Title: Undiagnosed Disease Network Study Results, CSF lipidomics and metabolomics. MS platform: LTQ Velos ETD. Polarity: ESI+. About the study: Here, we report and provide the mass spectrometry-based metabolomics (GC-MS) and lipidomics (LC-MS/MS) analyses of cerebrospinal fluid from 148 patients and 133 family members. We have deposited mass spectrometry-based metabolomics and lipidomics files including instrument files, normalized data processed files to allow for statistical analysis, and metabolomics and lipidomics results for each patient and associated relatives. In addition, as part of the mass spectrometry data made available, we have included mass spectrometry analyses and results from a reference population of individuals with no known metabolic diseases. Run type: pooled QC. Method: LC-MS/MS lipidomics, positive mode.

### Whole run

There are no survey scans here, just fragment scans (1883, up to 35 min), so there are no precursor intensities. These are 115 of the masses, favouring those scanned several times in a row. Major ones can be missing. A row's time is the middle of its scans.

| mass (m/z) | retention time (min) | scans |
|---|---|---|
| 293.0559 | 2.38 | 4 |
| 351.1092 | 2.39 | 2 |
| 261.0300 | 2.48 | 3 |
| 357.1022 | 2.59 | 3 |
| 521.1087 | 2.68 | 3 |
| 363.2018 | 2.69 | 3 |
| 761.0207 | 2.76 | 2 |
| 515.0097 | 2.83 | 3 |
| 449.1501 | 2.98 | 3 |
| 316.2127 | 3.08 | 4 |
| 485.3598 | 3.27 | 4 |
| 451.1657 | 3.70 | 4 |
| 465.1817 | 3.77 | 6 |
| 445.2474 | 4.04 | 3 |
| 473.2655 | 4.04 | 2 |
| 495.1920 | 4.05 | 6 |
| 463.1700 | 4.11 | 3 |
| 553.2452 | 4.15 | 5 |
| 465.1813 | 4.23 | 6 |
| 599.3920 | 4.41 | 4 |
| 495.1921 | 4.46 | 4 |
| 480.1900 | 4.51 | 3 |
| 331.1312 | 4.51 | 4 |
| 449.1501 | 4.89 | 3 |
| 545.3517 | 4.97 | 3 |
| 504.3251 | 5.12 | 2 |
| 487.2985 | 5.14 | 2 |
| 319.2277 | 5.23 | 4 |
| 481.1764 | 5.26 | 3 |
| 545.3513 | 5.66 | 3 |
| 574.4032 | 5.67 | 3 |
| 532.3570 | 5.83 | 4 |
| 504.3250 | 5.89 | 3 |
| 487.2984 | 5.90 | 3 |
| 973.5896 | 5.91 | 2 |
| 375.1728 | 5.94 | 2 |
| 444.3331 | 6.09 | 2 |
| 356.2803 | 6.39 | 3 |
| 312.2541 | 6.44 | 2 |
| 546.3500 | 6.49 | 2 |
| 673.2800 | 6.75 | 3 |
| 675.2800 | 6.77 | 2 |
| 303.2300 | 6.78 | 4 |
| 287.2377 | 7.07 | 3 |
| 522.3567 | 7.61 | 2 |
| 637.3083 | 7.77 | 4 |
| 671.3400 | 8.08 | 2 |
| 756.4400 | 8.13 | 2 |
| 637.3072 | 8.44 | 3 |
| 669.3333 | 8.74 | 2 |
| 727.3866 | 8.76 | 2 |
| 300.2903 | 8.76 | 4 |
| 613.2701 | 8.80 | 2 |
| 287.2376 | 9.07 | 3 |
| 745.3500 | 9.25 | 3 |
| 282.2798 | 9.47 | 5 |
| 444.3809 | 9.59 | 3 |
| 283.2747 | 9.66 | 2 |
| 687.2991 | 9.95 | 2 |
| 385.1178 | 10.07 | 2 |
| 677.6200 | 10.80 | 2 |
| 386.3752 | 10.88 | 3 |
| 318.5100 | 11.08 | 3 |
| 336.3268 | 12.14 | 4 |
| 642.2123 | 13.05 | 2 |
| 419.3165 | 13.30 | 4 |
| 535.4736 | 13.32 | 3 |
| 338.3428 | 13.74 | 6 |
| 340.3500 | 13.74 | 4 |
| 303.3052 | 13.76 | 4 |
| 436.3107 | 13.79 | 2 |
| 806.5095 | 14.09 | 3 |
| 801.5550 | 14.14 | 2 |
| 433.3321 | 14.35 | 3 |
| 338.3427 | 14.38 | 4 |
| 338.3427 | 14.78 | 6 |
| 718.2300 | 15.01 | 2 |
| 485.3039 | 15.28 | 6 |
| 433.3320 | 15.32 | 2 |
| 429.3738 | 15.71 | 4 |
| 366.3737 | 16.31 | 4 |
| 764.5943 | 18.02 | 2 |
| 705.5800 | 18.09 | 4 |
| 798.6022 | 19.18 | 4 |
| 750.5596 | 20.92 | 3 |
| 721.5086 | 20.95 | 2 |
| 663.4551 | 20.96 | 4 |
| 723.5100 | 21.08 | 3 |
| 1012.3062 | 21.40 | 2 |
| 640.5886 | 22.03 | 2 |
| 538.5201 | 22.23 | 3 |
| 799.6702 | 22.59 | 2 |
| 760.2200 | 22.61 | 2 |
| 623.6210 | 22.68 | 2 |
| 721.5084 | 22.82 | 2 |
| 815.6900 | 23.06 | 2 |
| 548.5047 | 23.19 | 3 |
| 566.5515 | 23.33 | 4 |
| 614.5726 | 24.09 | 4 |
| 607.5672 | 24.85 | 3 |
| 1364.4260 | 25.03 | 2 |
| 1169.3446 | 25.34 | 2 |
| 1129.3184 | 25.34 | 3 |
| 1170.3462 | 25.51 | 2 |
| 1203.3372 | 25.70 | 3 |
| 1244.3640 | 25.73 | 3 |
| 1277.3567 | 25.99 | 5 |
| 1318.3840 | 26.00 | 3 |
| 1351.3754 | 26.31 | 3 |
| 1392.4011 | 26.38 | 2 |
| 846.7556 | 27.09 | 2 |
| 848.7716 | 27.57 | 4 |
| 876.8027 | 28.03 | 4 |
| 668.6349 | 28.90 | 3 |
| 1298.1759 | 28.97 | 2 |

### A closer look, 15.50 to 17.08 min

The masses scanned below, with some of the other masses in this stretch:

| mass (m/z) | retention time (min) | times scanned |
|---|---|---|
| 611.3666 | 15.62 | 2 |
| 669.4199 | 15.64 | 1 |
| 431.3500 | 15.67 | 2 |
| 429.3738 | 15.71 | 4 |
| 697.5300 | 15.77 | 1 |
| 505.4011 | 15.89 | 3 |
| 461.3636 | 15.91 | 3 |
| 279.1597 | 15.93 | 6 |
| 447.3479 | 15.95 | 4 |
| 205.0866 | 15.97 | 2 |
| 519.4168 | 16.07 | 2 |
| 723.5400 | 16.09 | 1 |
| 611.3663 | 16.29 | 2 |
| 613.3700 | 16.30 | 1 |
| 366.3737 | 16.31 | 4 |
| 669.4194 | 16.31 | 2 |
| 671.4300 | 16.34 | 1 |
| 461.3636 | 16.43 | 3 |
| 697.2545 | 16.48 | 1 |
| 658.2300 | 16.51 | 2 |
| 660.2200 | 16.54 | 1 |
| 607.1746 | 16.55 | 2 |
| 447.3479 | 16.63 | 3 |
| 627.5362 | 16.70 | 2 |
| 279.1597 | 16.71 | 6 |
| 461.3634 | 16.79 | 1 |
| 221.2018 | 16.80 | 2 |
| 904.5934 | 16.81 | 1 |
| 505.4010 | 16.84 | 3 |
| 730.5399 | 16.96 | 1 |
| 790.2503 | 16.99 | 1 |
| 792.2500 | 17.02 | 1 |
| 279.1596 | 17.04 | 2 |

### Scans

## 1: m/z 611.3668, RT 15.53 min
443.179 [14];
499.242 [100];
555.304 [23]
Ion formula probably C40H52O3P+.
Ranked candidates for C40H51O3P [M+H]+:
  CC(C)(C)c1ccc(OP(Oc2ccc(-c3ccccc3)cc2)Oc2ccc(C(C)(C)C)cc2C(C)(C)C)c(C(C)(C)C)c1 (in silico) (0.10)
  other (0.90)
Annotated peaks:
  m/z 555.304 C36H44O3P+ (loss of C4H8)
  m/z 499.242 C32H36O3P+ (loss of C8H16)
  m/z 443.179 C28H28O3P+ (loss of C12H24)

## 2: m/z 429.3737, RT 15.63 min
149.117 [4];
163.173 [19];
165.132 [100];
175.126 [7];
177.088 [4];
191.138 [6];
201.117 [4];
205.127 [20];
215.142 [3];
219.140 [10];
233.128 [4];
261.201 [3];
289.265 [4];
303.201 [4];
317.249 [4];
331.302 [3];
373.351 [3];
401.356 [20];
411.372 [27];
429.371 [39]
The ion is C29H49O2+. This scan alone may not settle the call. Some main peaks are unassigned, so the spectrum may be mixed.

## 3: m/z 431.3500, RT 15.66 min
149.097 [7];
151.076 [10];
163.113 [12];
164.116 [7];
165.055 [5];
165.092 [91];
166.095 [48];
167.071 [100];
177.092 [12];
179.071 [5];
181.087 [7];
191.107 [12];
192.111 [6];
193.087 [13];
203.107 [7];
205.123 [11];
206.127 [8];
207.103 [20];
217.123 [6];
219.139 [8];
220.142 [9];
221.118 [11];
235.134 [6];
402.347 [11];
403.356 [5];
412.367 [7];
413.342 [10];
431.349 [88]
Tentative formulas, best first: C23H47N2O5+ 0.68. Top candidate: [M+H]+ of C23H46N2O5. If C23H47N2O5+: fragment formulas: 403.356 C22H47N2O4+, 235.134 C14H19O3+, 221.118 C13H17O3+, 219.139 C14H19O2+, 217.123 C14H17O2+, 207.103 C12H15O3+, 205.123 C13H17O2+, 203.107 C13H15O2+, 193.087 C11H13O3+, 191.107 C12H15O2+, 181.087 C10H13O3+, 179.071 C10H11O3+, 177.092 C11H13O2+, 167.071 C9H11O3+, 165.092 C10H13O2+, 165.055 C9H9O3+, 163.113 C11H15O+, 151.076 C9H11O2+, 149.097 C10H13O+.

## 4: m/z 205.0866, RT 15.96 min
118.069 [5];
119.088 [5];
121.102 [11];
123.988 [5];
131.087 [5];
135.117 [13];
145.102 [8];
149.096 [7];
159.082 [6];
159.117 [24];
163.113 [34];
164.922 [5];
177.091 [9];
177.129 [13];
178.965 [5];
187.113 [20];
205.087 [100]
Ion formula probably C12H13O3+. This scan alone may not settle the call.

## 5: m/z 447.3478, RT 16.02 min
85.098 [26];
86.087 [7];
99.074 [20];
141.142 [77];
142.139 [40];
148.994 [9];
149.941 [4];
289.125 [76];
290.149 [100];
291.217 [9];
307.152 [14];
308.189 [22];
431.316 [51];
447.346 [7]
Ion formula probably C28H47O4+. Some main peaks are unassigned, so the spectrum may be mixed.

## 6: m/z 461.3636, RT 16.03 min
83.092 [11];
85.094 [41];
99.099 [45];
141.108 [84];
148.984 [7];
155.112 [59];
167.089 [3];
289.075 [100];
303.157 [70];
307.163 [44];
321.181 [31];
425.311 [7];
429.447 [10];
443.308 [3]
The ion is C29H49O4+. This scan alone may not settle the call. Some main peaks are unassigned, so the spectrum may be mixed.

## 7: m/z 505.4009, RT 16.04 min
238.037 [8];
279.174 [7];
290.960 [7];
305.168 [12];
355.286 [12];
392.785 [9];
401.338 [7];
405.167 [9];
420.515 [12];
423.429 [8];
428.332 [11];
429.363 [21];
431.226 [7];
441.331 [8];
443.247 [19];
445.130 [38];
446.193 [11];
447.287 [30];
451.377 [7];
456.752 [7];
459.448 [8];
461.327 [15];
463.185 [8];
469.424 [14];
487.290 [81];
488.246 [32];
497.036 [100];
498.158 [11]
Ion formula probably C30H53N2O4+. This scan alone may not settle the call. Some main peaks are unassigned, so the spectrum may be mixed.

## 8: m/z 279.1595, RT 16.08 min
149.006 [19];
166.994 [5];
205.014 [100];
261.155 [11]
Ion formula probably C16H23O4+. This scan alone may not settle the call. Some main peaks are unassigned, so the spectrum may be mixed.

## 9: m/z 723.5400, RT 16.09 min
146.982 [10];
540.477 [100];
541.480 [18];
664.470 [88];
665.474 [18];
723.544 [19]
A weak lead: SM 34:2;O2, C39H77N2O6P, [M+Na]+.
Annotated peaks:
  m/z 723.544 precursor
  m/z 664.470 C36H68NNaO6P+ (loss of C3H9N)
  m/z 540.477 C34H63NNaO2+ (loss of C5H14NO4P)
  m/z 146.982 C2H5NaO4P+

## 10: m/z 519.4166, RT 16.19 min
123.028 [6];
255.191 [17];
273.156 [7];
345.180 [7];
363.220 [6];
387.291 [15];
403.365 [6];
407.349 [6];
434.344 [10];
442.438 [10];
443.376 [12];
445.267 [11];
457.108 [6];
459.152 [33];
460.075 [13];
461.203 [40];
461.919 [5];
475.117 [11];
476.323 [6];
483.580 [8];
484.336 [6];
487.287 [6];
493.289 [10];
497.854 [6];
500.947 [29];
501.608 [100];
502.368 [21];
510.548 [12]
Ion formula probably C31H55N2O4+. This scan alone may not settle the call.

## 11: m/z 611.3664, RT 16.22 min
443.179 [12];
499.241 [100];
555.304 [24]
Ion formula probably C40H52O3P+. Likely class: Benzene and substituted derivatives.
Ranked candidates for C40H51O3P [M+H]+:
  CC(C)(C)c1ccc(OP(Oc2ccc(-c3ccccc3)cc2)Oc2ccc(C(C)(C)C)cc2C(C)(C)C)c(C(C)(C)C)c1 (in silico) (0.10)
  other (0.90)
Annotated peaks:
  m/z 555.304 C36H44O3P+ (loss of C4H8)
  m/z 499.241 C32H36O3P+ (loss of C8H16)
  m/z 443.179 C28H28O3P+ (loss of C12H24)

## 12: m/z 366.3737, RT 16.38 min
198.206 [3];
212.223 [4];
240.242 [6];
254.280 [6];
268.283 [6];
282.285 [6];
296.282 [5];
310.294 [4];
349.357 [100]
The ion is C24H48NO+. This scan alone may not settle the call. Some main peaks are unassigned, so the spectrum may be mixed.

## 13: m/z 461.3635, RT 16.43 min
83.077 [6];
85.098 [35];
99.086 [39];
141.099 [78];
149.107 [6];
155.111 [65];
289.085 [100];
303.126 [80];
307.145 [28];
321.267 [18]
The ion is C29H49O4+. This scan alone may not settle the call. Some main peaks are unassigned, so the spectrum may be mixed.

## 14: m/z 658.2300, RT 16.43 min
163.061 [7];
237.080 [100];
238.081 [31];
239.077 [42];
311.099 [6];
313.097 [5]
Tentative formulas, best first: C37H40NO6S2+ 0.14; C34H38ClN3NaO7+ 0.10.

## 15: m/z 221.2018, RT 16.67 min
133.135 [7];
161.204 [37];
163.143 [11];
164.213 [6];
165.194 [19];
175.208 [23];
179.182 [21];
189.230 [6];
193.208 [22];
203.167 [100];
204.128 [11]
Ion formula probably C14H25N2+.

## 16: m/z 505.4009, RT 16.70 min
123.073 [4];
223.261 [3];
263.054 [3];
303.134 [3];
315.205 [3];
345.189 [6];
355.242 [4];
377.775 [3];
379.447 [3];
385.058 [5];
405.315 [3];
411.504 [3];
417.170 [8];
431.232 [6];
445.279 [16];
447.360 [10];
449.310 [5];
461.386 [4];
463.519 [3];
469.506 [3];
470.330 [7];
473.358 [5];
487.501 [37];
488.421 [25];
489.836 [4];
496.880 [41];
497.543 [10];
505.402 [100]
Ion formula probably C30H53N2O4+. This scan alone may not settle the call. Some main peaks are unassigned, so the spectrum may be mixed.

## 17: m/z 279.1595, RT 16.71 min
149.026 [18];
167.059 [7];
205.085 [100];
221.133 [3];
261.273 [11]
Tentatively Dibutyl phthalate, CCCCOC(=O)c1ccccc1C(=O)OCCCC or a related isomer (C16H22O4, [M+H]+).

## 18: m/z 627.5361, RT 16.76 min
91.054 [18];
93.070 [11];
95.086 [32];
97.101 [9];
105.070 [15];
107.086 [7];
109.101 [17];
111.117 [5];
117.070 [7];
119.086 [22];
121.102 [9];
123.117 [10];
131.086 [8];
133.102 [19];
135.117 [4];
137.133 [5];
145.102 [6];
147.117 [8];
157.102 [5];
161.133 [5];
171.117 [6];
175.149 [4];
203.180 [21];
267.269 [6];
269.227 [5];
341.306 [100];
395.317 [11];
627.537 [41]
Ion formula probably C41H71O4+.
Annotated peaks:
  m/z 627.537 precursor
  m/z 395.317 C24H43O4+
  m/z 341.306 C21H41O3+
  m/z 269.227 C20H29+
  m/z 267.269 C18H35O+
  m/z 203.180 C15H23+
  m/z 175.149 C13H19+
  m/z 171.117 C13H15+
  m/z 161.133 C12H17+
  m/z 157.102 C12H13+
  m/z 147.117 C11H15+
  m/z 145.102 C11H13+
  m/z 137.133 C10H17+
  m/z 135.117 C10H15+
  m/z 133.102 C10H13+
  m/z 131.086 C10H11+
  m/z 123.117 C9H15+
  m/z 121.102 C9H13+
  m/z 119.086 C9H11+
  m/z 117.070 C9H9+
  m/z 111.117 C8H15+
  m/z 109.101 C8H13+
  m/z 107.086 C8H11+
  m/z 105.070 C8H9+
  m/z 97.101 C7H13+
  m/z 95.086 C7H11+
  m/z 93.070 C7H9+
  m/z 91.054 C7H7+

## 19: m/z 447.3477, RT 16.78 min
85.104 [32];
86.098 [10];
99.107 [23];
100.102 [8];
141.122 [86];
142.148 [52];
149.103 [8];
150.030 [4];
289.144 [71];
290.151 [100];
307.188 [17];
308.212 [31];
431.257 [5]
Ion formula probably C28H47O4+. Some main peaks are unassigned, so the spectrum may be mixed.

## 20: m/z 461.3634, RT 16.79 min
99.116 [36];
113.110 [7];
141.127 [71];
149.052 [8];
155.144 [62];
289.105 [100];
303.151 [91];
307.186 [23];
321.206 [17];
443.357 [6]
Ion formula probably C29H49O4+. Some main peaks are unassigned, so the spectrum may be mixed.

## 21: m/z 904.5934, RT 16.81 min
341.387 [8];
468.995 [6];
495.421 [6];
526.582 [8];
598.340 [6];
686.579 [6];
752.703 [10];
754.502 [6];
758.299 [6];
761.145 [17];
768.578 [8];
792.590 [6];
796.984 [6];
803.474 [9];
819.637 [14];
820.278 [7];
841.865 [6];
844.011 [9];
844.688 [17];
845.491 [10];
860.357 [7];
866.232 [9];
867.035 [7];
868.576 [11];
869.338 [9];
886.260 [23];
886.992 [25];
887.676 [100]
Ion formula probably C47H87NO13P+. Some main peaks are unassigned, so the spectrum may be mixed.

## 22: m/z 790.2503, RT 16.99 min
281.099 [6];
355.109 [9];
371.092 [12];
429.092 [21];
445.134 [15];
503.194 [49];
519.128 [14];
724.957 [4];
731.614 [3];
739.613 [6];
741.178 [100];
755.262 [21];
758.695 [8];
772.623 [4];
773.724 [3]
Reads as siloxane background ion. This scan alone may not settle the call.

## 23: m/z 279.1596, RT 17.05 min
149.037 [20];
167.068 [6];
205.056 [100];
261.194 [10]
Ion formula probably C16H23O4+. This scan alone may not settle the call. Some main peaks are unassigned, so the spectrum may be mixed.

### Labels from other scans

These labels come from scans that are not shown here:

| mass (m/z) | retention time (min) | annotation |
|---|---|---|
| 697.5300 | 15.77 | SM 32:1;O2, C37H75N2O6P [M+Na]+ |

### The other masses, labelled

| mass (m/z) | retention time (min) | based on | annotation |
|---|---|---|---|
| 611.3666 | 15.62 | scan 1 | tentatively C40H52O3P+ |
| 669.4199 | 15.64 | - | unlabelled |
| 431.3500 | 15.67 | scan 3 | unlabelled |
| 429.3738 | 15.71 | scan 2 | probably C29H49O2+ (the spectrum may be mixed) |
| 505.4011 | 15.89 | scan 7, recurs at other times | tentatively C30H53N2O4+ (the spectrum may be mixed) (perhaps background, or a peak's tail) |
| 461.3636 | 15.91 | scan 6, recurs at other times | probably C29H49O4+ (the spectrum may be mixed) (perhaps background, or a peak's tail) |
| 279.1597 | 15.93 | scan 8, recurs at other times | tentatively C16H23O4+ (the spectrum may be mixed) (perhaps background, or a peak's tail) |
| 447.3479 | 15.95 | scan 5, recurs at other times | tentatively C28H47O4+ (the spectrum may be mixed) (perhaps background, or a peak's tail) |
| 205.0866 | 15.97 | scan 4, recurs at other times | tentatively C12H13O3+ (perhaps background, or a peak's tail) |
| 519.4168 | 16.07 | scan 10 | tentatively C31H55N2O4+ |
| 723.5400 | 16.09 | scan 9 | tentatively SM 34:2;O2, C39H77N2O6P [M+Na]+ |
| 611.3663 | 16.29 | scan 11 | tentatively C40H52O3P+ |
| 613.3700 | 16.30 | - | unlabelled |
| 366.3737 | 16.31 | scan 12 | probably C24H48NO+ (the spectrum may be mixed) |
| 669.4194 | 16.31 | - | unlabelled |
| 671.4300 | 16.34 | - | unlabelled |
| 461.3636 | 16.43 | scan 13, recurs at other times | probably C29H49O4+ (the spectrum may be mixed) (perhaps background, or a peak's tail) |
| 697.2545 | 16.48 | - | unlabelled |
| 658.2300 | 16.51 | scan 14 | unlabelled |
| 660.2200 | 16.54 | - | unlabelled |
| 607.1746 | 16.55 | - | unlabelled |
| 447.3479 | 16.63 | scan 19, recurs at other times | tentatively C28H47O4+ (the spectrum may be mixed) (perhaps background, or a peak's tail) |
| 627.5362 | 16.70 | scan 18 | tentatively C41H71O4+ |
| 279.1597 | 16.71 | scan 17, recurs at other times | tentatively Dibutyl phthalate or an isomer, C16H22O4 [M+H]+, usually a lab contaminant (perhaps background, or a peak's tail) |
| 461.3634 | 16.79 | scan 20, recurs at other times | tentatively C29H49O4+ (the spectrum may be mixed) (perhaps background, or a peak's tail) |
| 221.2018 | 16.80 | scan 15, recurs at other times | tentatively C14H25N2+ (perhaps background, or a peak's tail) |
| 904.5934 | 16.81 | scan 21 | tentatively C47H87NO13P+ (the spectrum may be mixed) |
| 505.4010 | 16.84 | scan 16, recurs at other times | tentatively C30H53N2O4+ (the spectrum may be mixed) (perhaps background, or a peak's tail) |
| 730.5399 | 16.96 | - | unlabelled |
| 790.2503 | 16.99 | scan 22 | probably a siloxane background ion |
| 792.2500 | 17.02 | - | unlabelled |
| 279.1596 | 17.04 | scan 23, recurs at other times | tentatively C16H23O4+ (the spectrum may be mixed) (perhaps background, or a peak's tail) |